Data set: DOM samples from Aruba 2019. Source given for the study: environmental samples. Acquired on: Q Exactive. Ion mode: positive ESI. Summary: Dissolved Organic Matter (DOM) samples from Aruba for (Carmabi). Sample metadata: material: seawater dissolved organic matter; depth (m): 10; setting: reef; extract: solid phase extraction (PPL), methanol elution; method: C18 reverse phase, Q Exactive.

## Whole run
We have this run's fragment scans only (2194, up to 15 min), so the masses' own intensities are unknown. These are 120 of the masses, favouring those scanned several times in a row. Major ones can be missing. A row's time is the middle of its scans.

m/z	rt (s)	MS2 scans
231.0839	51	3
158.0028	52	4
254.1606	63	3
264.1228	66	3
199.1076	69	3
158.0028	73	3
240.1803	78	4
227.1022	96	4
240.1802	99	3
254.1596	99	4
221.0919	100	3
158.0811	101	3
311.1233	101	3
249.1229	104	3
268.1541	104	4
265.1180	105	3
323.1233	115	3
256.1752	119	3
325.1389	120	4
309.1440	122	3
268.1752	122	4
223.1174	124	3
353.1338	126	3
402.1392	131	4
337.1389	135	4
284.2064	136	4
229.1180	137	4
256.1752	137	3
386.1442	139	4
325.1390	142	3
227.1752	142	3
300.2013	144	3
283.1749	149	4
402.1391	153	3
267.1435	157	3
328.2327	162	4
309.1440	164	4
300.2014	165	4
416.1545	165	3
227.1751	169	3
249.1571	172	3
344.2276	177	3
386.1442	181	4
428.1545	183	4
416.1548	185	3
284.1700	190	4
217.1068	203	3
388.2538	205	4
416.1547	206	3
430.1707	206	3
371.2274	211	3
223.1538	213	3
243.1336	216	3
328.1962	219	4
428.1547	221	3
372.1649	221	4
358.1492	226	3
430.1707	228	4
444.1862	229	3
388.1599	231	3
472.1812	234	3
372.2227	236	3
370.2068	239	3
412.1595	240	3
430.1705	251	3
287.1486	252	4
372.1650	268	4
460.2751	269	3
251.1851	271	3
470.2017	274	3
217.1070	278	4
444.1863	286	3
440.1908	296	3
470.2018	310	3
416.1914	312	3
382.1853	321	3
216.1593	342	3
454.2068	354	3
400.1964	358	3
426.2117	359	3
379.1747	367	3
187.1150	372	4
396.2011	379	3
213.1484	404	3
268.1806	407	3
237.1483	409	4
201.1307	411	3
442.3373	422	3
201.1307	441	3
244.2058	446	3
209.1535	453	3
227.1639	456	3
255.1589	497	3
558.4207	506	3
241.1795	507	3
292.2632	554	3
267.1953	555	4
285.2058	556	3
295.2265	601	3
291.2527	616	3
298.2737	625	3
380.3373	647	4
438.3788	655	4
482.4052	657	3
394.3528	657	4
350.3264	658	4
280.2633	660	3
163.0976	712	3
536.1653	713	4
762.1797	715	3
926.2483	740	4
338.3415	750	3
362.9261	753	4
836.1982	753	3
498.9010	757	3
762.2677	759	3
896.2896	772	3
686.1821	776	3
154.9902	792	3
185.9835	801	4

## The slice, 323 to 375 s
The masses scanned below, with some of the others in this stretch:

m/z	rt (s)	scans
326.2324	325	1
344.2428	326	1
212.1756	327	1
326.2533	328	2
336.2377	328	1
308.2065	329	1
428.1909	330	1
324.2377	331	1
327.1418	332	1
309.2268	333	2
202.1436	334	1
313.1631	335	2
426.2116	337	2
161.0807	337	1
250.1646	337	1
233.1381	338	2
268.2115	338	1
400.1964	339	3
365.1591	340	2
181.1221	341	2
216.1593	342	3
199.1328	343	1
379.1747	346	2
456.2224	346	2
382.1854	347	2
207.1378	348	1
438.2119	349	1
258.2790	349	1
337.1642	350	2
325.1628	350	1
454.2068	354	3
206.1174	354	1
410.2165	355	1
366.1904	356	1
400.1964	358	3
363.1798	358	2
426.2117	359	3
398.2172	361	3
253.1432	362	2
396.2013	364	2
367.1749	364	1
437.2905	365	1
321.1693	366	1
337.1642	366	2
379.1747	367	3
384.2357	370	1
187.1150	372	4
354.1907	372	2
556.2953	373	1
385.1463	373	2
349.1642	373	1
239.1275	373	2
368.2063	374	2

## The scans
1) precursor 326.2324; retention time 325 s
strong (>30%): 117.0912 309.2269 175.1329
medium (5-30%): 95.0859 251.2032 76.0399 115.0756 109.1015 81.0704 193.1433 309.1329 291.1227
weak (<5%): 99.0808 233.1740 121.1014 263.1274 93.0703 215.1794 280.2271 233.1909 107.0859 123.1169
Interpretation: Composition C18H32NO4+; not identified further. Estimated probability 0.98.
Peak formulas, by exact mass: 193.1433 = C9H21O4+ | 175.1329 = C9H19O3+ | 117.0912 = C6H13O2+ | 115.0756 = C6H11O2+ | 109.1015 = C8H13+ | 95.0859 = C7H11+ | 81.0704 = C6H9+ | 76.0399 = C2H6NO2+

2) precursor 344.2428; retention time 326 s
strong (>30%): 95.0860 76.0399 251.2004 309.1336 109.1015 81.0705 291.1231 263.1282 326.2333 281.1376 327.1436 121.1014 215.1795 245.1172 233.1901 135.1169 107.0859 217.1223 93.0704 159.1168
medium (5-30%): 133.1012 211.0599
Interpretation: C18H34NO5+; most likely C18H33NO5 as [M+H]+. No structure assigned. Estimated probability 0.88. Likely class: Carboxylic acids and derivatives.
Peak formulas, by exact mass: 326.2333 = C18H32NO4+ loss of H2O | 251.2004 = C16H27O2+ loss of C2H7NO3 | 233.1901 = C16H25O+ | 215.1795 = C16H23+ | 159.1168 = C12H15+ | 135.1169 = C10H15+ | 133.1012 = C10H13+ | 121.1014 = C9H13+ | 109.1015 = C8H13+ | 107.0859 = C8H11+ | 95.0860 = C7H11+ | 93.0704 = C7H9+ | 81.0705 = C6H9+ | 76.0399 = C2H6NO2+
Possible structures for C18H33NO5 [M+H]+ (probability): O=C(O)CNC(=O)CCCCCCCCC(=O)CCCCCCO (in silico) 12% | 16-(carboxymethylamino)-16-oxohexadecanoic acid, O=C(O)CCCCCCCCCCCCCCC(=O)NCC(=O)O (in silico) 3% | something else 85%

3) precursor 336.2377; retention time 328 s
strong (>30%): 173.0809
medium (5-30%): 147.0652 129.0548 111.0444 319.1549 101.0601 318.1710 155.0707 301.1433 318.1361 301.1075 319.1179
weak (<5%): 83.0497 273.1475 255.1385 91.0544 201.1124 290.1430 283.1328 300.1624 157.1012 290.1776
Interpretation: C16H34NO6+; most likely C16H30O6 as [M+NH4]+. No structure assigned. Estimated probability 0.85.
Peak formulas, by exact mass: 173.0809 = C8H13O4+ | 155.0707 = C8H11O3+ | 147.0652 = C6H11O4+ | 129.0548 = C6H9O3+ | 111.0444 = C6H7O2+ | 101.0601 = C5H9O2+ | 91.0544 = C7H7+ | 83.0497 = C5H7O+

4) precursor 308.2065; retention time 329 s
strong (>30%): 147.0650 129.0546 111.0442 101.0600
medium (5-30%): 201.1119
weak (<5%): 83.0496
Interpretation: Composition C14H30NO6+; not identified further. Estimated probability 1.00. Likely class: Fatty Acyls.
Peak formulas, by exact mass: 147.0650 = C6H11O4+ | 129.0546 = C6H9O3+ | 111.0442 = C6H7O2+ | 101.0600 = C5H9O2+ | 83.0496 = C5H7O+

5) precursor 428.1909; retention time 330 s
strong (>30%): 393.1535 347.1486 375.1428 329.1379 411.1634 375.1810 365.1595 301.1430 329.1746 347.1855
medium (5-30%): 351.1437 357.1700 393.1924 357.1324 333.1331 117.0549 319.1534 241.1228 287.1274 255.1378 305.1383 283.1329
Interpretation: C20H30NO9+; most likely C20H26O9 as [M+NH4]+. No structure assigned. Estimated probability 0.94.
Peak formulas, by exact mass: 365.1595 = C19H25O7+ loss of CH5NO2 | 351.1437 = C18H23O7+ loss of C2H7NO2 | 347.1486 = C19H23O6+ | 333.1331 = C18H21O6+ | 329.1379 = C19H21O5+ | 305.1383 = C17H21O5+ | 301.1430 = C18H21O4+ | 287.1274 = C17H19O4+ | 283.1329 = C18H19O3+ | 255.1378 = C17H19O2+ | 117.0549 = C5H9O3+

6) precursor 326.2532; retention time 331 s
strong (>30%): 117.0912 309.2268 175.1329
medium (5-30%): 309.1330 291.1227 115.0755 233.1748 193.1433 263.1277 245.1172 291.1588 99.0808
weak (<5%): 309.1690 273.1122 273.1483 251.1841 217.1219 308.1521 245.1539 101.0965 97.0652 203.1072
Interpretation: C15H36NO6+; most likely C15H32O6 as [M+NH4]+. No structure assigned. Estimated probability 1.00. Likely class: Organooxygen compounds.
Peak formulas, by exact mass: 309.2268 = C15H33O6+ loss of NH3 | 233.1748 = C12H25O4+ | 193.1433 = C9H21O4+ | 175.1329 = C9H19O3+ | 117.0912 = C6H13O2+ | 115.0755 = C6H11O2+ | 99.0808 = C6H11O+

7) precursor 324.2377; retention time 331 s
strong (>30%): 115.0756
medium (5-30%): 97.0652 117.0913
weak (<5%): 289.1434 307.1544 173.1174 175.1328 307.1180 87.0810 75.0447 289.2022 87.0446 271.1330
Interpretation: C15H34NO6+; most likely C15H30O6 as [M+NH4]+. No structure assigned. Estimated probability 1.00.
Peak formulas, by exact mass: 117.0913 = C6H13O2+ | 115.0756 = C6H11O2+ | 97.0652 = C6H9O+

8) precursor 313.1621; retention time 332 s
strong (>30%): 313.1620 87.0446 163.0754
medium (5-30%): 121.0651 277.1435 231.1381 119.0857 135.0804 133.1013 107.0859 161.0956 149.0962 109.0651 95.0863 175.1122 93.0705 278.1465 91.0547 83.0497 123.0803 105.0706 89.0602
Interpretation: C14H26NaO6+; most likely C14H26O6 as [M+Na]+. No structure assigned. This ion alone may not settle the call. Estimated probability 0.90.
Peak formulas, by exact mass: 313.1620 = C14H26NaO6+ precursor | 175.1122 = C12H15O+ | 163.0754 = C10H11O2+ | 161.0956 = C11H13O+ | 149.0962 = C10H13O+ | 135.0804 = C9H11O+ | 133.1013 = C10H13+ | 123.0803 = C8H11O+ | 121.0651 = C8H9O+ | 119.0857 = C9H11+ | 109.0651 = C7H9O+ | 107.0859 = C8H11+ | 105.0706 = C8H9+ | 95.0863 = C7H11+ | 93.0705 = C7H9+ | 91.0547 = C7H7+ | 89.0602 = C4H9O2+ | 87.0446 = C4H7O2+ | 83.0497 = C5H7O+

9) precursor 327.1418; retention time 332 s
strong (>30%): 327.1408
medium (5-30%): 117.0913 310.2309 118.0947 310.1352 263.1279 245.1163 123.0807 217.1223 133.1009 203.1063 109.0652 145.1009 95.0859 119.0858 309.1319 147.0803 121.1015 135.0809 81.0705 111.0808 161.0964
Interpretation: Losses from the precursor: H2O to 309.1319. Fragments with one fitting formula: 147.0803 C10H11O+, 135.0809 C9H11O+, 123.0807 C8H11O+, 121.1015 C9H13+, 119.0858 C9H11+, 117.0913 C6H13O2+, 111.0808 C7H11O+, 109.0652 C7H9O+, 95.0859 C7H11+, 81.0705 C6H9+.

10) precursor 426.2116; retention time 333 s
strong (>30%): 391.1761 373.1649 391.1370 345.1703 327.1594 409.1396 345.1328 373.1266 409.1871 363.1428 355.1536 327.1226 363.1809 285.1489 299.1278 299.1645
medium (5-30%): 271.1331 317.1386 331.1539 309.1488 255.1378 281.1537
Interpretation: C21H32NO8+; most likely C21H28O8 as [M+NH4]+. No structure assigned. Estimated probability 0.95.
Peak formulas, by exact mass: 409.1871 = C21H29O8+ loss of NH3 | 391.1761 = C21H27O7+ loss of H2O + NH3 | 373.1649 = C21H25O6+ loss of 2 H2O + NH3 | 363.1809 = C20H27O6+ loss of CH5NO2 | 355.1536 = C21H23O5+ | 345.1703 = C20H25O5+ | 331.1539 = C19H23O5+ | 327.1594 = C20H23O4+ | 327.1226 = C19H19O5+ | 317.1386 = C18H21O5+ | 309.1488 = C20H21O3+ | 299.1645 = C19H23O3+ | 299.1278 = C18H19O4+ | 285.1489 = C18H21O3+ | 281.1537 = C19H21O2+

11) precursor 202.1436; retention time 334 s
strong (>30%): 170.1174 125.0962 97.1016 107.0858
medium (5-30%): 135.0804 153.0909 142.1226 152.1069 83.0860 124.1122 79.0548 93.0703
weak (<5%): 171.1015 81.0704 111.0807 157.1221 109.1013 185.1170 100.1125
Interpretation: Composition C10H20NO3+; not identified further. Estimated probability 1.00.
Peak formulas, by exact mass: 171.1015 = C9H15O3+ loss of CH5N | 170.1174 = C9H16NO2+ loss of CH4O | 153.0909 = C9H13O2+ | 152.1069 = C9H14NO+ | 142.1226 = C8H16NO+ loss of C2H4O2 | 135.0804 = C9H11O+ | 125.0962 = C8H13O+ loss of C2H7NO2 | 124.1122 = C8H14N+ loss of C2H6O3 | 107.0858 = C8H11+ | 97.1016 = C7H13+ | 93.0703 = C7H9+ | 83.0860 = C6H11+ | 79.0548 = C6H7+

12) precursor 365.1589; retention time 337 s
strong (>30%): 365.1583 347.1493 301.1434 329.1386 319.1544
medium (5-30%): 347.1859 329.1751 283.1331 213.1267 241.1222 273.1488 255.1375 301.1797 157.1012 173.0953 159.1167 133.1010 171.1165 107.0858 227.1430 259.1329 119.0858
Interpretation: Composition C19H25O7+; not identified further. Estimated probability 1.00.
Peak formulas, by exact mass: 365.1583 = C19H25O7+ precursor | 347.1493 = C19H23O6+ loss of H2O | 329.1386 = C19H21O5+ loss of 2 H2O | 319.1544 = C18H23O5+ loss of CH2O2 | 301.1434 = C18H21O4+ loss of CH2O2 + H2O | 283.1331 = C18H19O3+ | 273.1488 = C17H21O3+ loss of C2H4O4 | 259.1329 = C16H19O3+ | 255.1375 = C17H19O2+ | 241.1222 = C16H17O2+ | 227.1430 = C16H19O+ | 171.1165 = C13H15+ | 159.1167 = C12H15+ | 157.1012 = C12H13+ | 133.1010 = C10H13+ | 119.0858 = C9H11+ | 107.0858 = C8H11+

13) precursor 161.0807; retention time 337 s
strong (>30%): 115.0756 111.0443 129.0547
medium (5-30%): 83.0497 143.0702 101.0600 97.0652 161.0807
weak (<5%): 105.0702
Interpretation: Composition C7H13O4+; not identified further. Estimated probability 1.00.
Peak formulas, by exact mass: 161.0807 = C7H13O4+ precursor | 143.0702 = C7H11O3+ loss of H2O | 129.0547 = C6H9O3+ loss of CH4O | 115.0756 = C6H11O2+ loss of CH2O2 | 111.0443 = C6H7O2+ | 101.0600 = C5H9O2+ loss of C2H4O2 | 97.0652 = C6H9O+ loss of CH2O2 + H2O | 83.0497 = C5H7O+ loss of C2H6O3

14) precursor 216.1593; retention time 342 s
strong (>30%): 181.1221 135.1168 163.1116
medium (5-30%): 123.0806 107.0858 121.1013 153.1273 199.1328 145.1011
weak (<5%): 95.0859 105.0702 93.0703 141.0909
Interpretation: C11H22NO3+; most likely C11H18O3 as [M+NH4]+. No structure assigned. Estimated probability 0.96.
Peak formulas, by exact mass: 199.1328 = C11H19O3+ loss of NH3 | 181.1221 = C11H17O2+ loss of H2O + NH3 | 163.1116 = C11H15O+ loss of 2 H2O + NH3 | 153.1273 = C10H17O+ loss of CH5NO2 | 145.1011 = C11H13+ | 135.1168 = C10H15+ | 123.0806 = C8H11O+ | 121.1013 = C9H13+ | 107.0858 = C8H11+ | 105.0702 = C8H9+ | 95.0859 = C7H11+
Possible structures for C11H18O3 [M+NH4]+ (probability): 5-(6-oxoheptyl)oxolan-2-one, CC(=O)CCCCCC1CCC(=O)O1 30% | undecane-2,5,10-trione, CC(=O)CCCCC(=O)CCC(C)=O 12% | CC(=O)CCCCC1OC(=O)CC1C (in silico) 4% | something else 54%

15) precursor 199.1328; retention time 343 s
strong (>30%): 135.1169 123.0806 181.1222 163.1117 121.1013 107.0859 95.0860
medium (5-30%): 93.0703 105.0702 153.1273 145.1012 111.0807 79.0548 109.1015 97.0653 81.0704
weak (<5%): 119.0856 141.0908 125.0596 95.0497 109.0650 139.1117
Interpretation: Comes out with scan 14, and the two masses fit one molecule, C11H18O3, as [M+NH4]+ there and [M+H]+ here. The ion is then C11H19O3+.
Peak formulas, by exact mass: 181.1222 = C11H17O2+ loss of H2O | 163.1117 = C11H15O+ loss of 2 H2O | 153.1273 = C10H17O+ loss of CH2O2 | 145.1012 = C11H13+ loss of 3 H2O | 139.1117 = C9H15O+ loss of C2H4O2 | 135.1169 = C10H15+ loss of CH2O2 + H2O | 125.0596 = C7H9O2+ loss of C4H10O | 123.0806 = C8H11O+ loss of C3H8O2 | 121.1013 = C9H13+ loss of C2H6O3 | 119.0856 = C9H11+ | 111.0807 = C7H11O+ loss of C4H8O2 | 109.1015 = C8H13+ loss of C3H6O3 | 109.0650 = C7H9O+ loss of C4H10O2 | 107.0859 = C8H11+ loss of C3H8O3 | 105.0702 = C8H9+ | 97.0653 = C6H9O+ | 95.0860 = C7H11+ | 95.0497 = C6H7O+ | 93.0703 = C7H9+ | 81.0704 = C6H9+ | 79.0548 = C6H7+

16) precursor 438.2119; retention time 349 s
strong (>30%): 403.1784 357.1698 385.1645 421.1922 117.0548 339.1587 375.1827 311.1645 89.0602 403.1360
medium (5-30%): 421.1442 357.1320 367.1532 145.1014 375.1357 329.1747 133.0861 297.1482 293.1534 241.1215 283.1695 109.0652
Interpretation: C22H32NO8+; most likely C22H28O8 as [M+NH4]+. No structure assigned. Estimated probability 0.93.
Peak formulas, by exact mass: 385.1645 = C22H25O6+ loss of 2 H2O + NH3 | 357.1698 = C21H25O5+ | 339.1587 = C21H23O4+ | 329.1747 = C20H25O4+ | 311.1645 = C20H23O3+ | 297.1482 = C19H21O3+ | 293.1534 = C20H21O2+ | 283.1695 = C19H23O2+ | 145.1014 = C11H13+ | 133.0861 = C6H13O3+ | 117.0548 = C5H9O3+ | 109.0652 = C7H9O+ | 89.0602 = C4H9O2+

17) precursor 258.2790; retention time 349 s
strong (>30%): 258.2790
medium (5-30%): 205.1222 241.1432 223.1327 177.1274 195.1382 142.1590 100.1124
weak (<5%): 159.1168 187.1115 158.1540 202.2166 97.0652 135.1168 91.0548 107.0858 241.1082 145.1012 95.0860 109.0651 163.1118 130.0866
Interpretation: Losses from the precursor: C4H8 to 202.2166. Fragments with one fitting formula: 158.1540 C9H20NO+, 142.1590 C9H20N+, 100.1124 C6H14N+.

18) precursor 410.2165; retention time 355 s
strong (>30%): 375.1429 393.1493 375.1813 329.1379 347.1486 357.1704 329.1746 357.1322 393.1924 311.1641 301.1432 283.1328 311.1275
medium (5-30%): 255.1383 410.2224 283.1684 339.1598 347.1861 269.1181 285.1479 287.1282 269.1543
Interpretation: C21H32NO7+; most likely C21H28O7 as [M+NH4]+. No structure assigned. Estimated probability 0.95.
Peak formulas, by exact mass: 410.2224 = C21H32NO7+ precursor | 393.1924 = C21H29O7+ loss of NH3 | 375.1813 = C21H27O6+ loss of H2O + NH3 | 357.1704 = C21H25O5+ loss of 2 H2O + NH3 | 347.1861 = C20H27O5+ loss of CH5NO2 | 347.1486 = C19H23O6+ | 339.1598 = C21H23O4+ | 329.1746 = C20H25O4+ | 329.1379 = C19H21O5+ | 311.1641 = C20H23O3+ | 311.1275 = C19H19O4+ | 301.1432 = C18H21O4+ | 283.1328 = C18H19O3+ | 269.1543 = C18H21O2+

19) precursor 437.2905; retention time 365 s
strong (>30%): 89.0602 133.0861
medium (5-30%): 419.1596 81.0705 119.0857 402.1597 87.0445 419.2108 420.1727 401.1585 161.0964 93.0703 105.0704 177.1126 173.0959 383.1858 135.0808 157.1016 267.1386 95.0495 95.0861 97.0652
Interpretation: Fragments with one fitting formula: 173.0959 C12H13O+, 157.1016 C12H13+, 135.0808 C9H11O+, 133.0861 C6H13O3+, 119.0857 C9H11+, 105.0704 C8H9+, 97.0652 C6H9O+, 95.0861 C7H11+, 95.0495 C6H7O+, 93.0703 C7H9+, 89.0602 C4H9O2+, 87.0445 C4H7O2+. Tentative formulas, best first: C25H41O6+, score 0.20.

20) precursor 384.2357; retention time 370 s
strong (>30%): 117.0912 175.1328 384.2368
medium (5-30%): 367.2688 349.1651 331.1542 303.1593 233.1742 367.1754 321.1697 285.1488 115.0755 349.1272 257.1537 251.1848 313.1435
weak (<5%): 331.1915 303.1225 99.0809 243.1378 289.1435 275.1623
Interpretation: C18H35NNaO6+; most likely C18H35NO6 as [M+Na]+. No structure assigned. This ion alone may not settle the call. Estimated probability 0.71.
Peak formulas, by exact mass: 384.2368 = C18H35NNaO6+ precursor | 257.1537 = C17H21O2+ | 251.1848 = C12H27O5+ | 243.1378 = C16H19O2+ | 233.1742 = C12H25O4+ | 175.1328 = C9H19O3+ | 117.0912 = C6H13O2+ | 115.0755 = C6H11O2+ | 99.0809 = C6H11O+

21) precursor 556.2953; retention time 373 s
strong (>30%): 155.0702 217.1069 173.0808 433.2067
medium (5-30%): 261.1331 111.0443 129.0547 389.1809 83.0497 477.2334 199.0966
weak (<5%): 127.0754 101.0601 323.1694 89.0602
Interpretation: C24H46NO13+; most likely C24H42O13 as [M+NH4]+. No structure assigned. Estimated probability 0.97. Likely class: Carboxylic acids and derivatives.
Peak formulas, by exact mass: 477.2334 = C22H37O11+ | 261.1331 = C12H21O6+ | 217.1069 = C10H17O5+ | 199.0966 = C10H15O4+ | 173.0808 = C8H13O4+ | 155.0702 = C8H11O3+ | 129.0547 = C6H9O3+ | 111.0443 = C6H7O2+ | 83.0497 = C5H7O+
Possible structures for C24H42O13 [M+NH4]+ (probability): O=C(CCCCC(=O)OCCOCCOC(=O)CCCCC(=O)OCCOCCO)OCCOCCO (in silico) 18% | something else 82%

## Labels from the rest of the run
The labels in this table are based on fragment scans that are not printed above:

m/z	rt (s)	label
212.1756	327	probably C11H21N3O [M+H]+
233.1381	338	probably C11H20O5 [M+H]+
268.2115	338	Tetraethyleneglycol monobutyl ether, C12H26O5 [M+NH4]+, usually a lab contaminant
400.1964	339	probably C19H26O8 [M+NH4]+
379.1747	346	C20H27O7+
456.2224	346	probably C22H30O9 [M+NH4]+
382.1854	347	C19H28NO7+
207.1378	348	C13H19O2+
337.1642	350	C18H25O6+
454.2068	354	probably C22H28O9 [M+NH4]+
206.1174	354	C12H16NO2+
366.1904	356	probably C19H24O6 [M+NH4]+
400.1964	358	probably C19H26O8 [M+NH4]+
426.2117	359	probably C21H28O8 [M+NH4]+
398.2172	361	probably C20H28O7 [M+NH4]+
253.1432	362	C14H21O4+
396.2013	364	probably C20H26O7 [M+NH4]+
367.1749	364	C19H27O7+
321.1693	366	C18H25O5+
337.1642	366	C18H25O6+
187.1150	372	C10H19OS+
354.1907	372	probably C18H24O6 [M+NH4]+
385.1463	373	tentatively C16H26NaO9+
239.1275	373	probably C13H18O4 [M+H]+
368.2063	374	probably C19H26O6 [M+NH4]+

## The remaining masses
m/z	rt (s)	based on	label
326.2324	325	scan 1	C18H32NO4+
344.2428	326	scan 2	probably C18H33NO5 [M+H]+
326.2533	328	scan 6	probably C15H32O6 [M+NH4]+
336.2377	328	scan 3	probably C16H30O6 [M+NH4]+
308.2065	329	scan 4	C14H30NO6+
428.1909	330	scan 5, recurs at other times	probably C20H26O9 [M+NH4]+ (perhaps background, or a peak's tail)
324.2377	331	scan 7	probably C15H30O6 [M+NH4]+
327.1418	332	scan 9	no label
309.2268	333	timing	probably [M+H]+ of the molecule that gives 326.2533 (C15H32O6)
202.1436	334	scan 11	C10H20NO3+
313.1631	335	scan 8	probably C14H26O6 [M+Na]+
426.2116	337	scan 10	probably C21H28O8 [M+NH4]+
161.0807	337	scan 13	C7H13O4+
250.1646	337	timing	probably [M+NH4]+ of the molecule that gives 233.1381 (C11H20O5)
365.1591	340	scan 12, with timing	probably [M+H-H2O]+ of the molecule that gives 400.1964 (C19H26O8)
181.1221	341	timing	probably [M+H-H2O]+ of the molecule that gives 199.1328 (C11H18O3)
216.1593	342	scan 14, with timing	probably [M+NH4]+ of the molecule that gives 199.1328 (C11H18O3)
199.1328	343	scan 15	probably C11H18O3 [M+H]+
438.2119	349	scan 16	probably C22H28O8 [M+NH4]+
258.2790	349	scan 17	no label
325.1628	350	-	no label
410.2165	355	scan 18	probably C21H28O7 [M+NH4]+
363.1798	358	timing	probably [M+H-H2O]+ of the molecule that gives 398.2172 (C20H28O7)
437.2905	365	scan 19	no label
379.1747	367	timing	probably [M+H]+ of the molecule that gives 396.2013 (C20H26O7)
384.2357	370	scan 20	probably C18H35NO6 [M+Na]+
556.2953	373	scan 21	probably C24H42O13 [M+NH4]+
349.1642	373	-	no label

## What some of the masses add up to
- At 328 s, 2 masses probably come from one molecule, C15H32O6: 326.2533 [M+NH4]+ and 309.2268 [M+H]+.
- At 338 s, 2 masses probably come from one molecule, C11H20O5: 233.1381 [M+H]+ and 250.1646 [M+NH4]+.
- At 339 s, 2 masses probably come from one molecule, C19H26O8: 400.1964 [M+NH4]+ and 365.1591 [M+H-H2O]+.
- At 343 s, 3 masses probably come from one molecule, C11H18O3: 199.1328 [M+H]+, 216.1593 [M+NH4]+ and 181.1221 [M+H-H2O]+.
- At 361 s, 2 masses probably come from one molecule, C20H28O7: 398.2172 [M+NH4]+ and 363.1798 [M+H-H2O]+.
- At 364 s, 2 masses probably come from one molecule, C20H26O7: 396.2013 [M+NH4]+ and 379.1747 [M+H]+.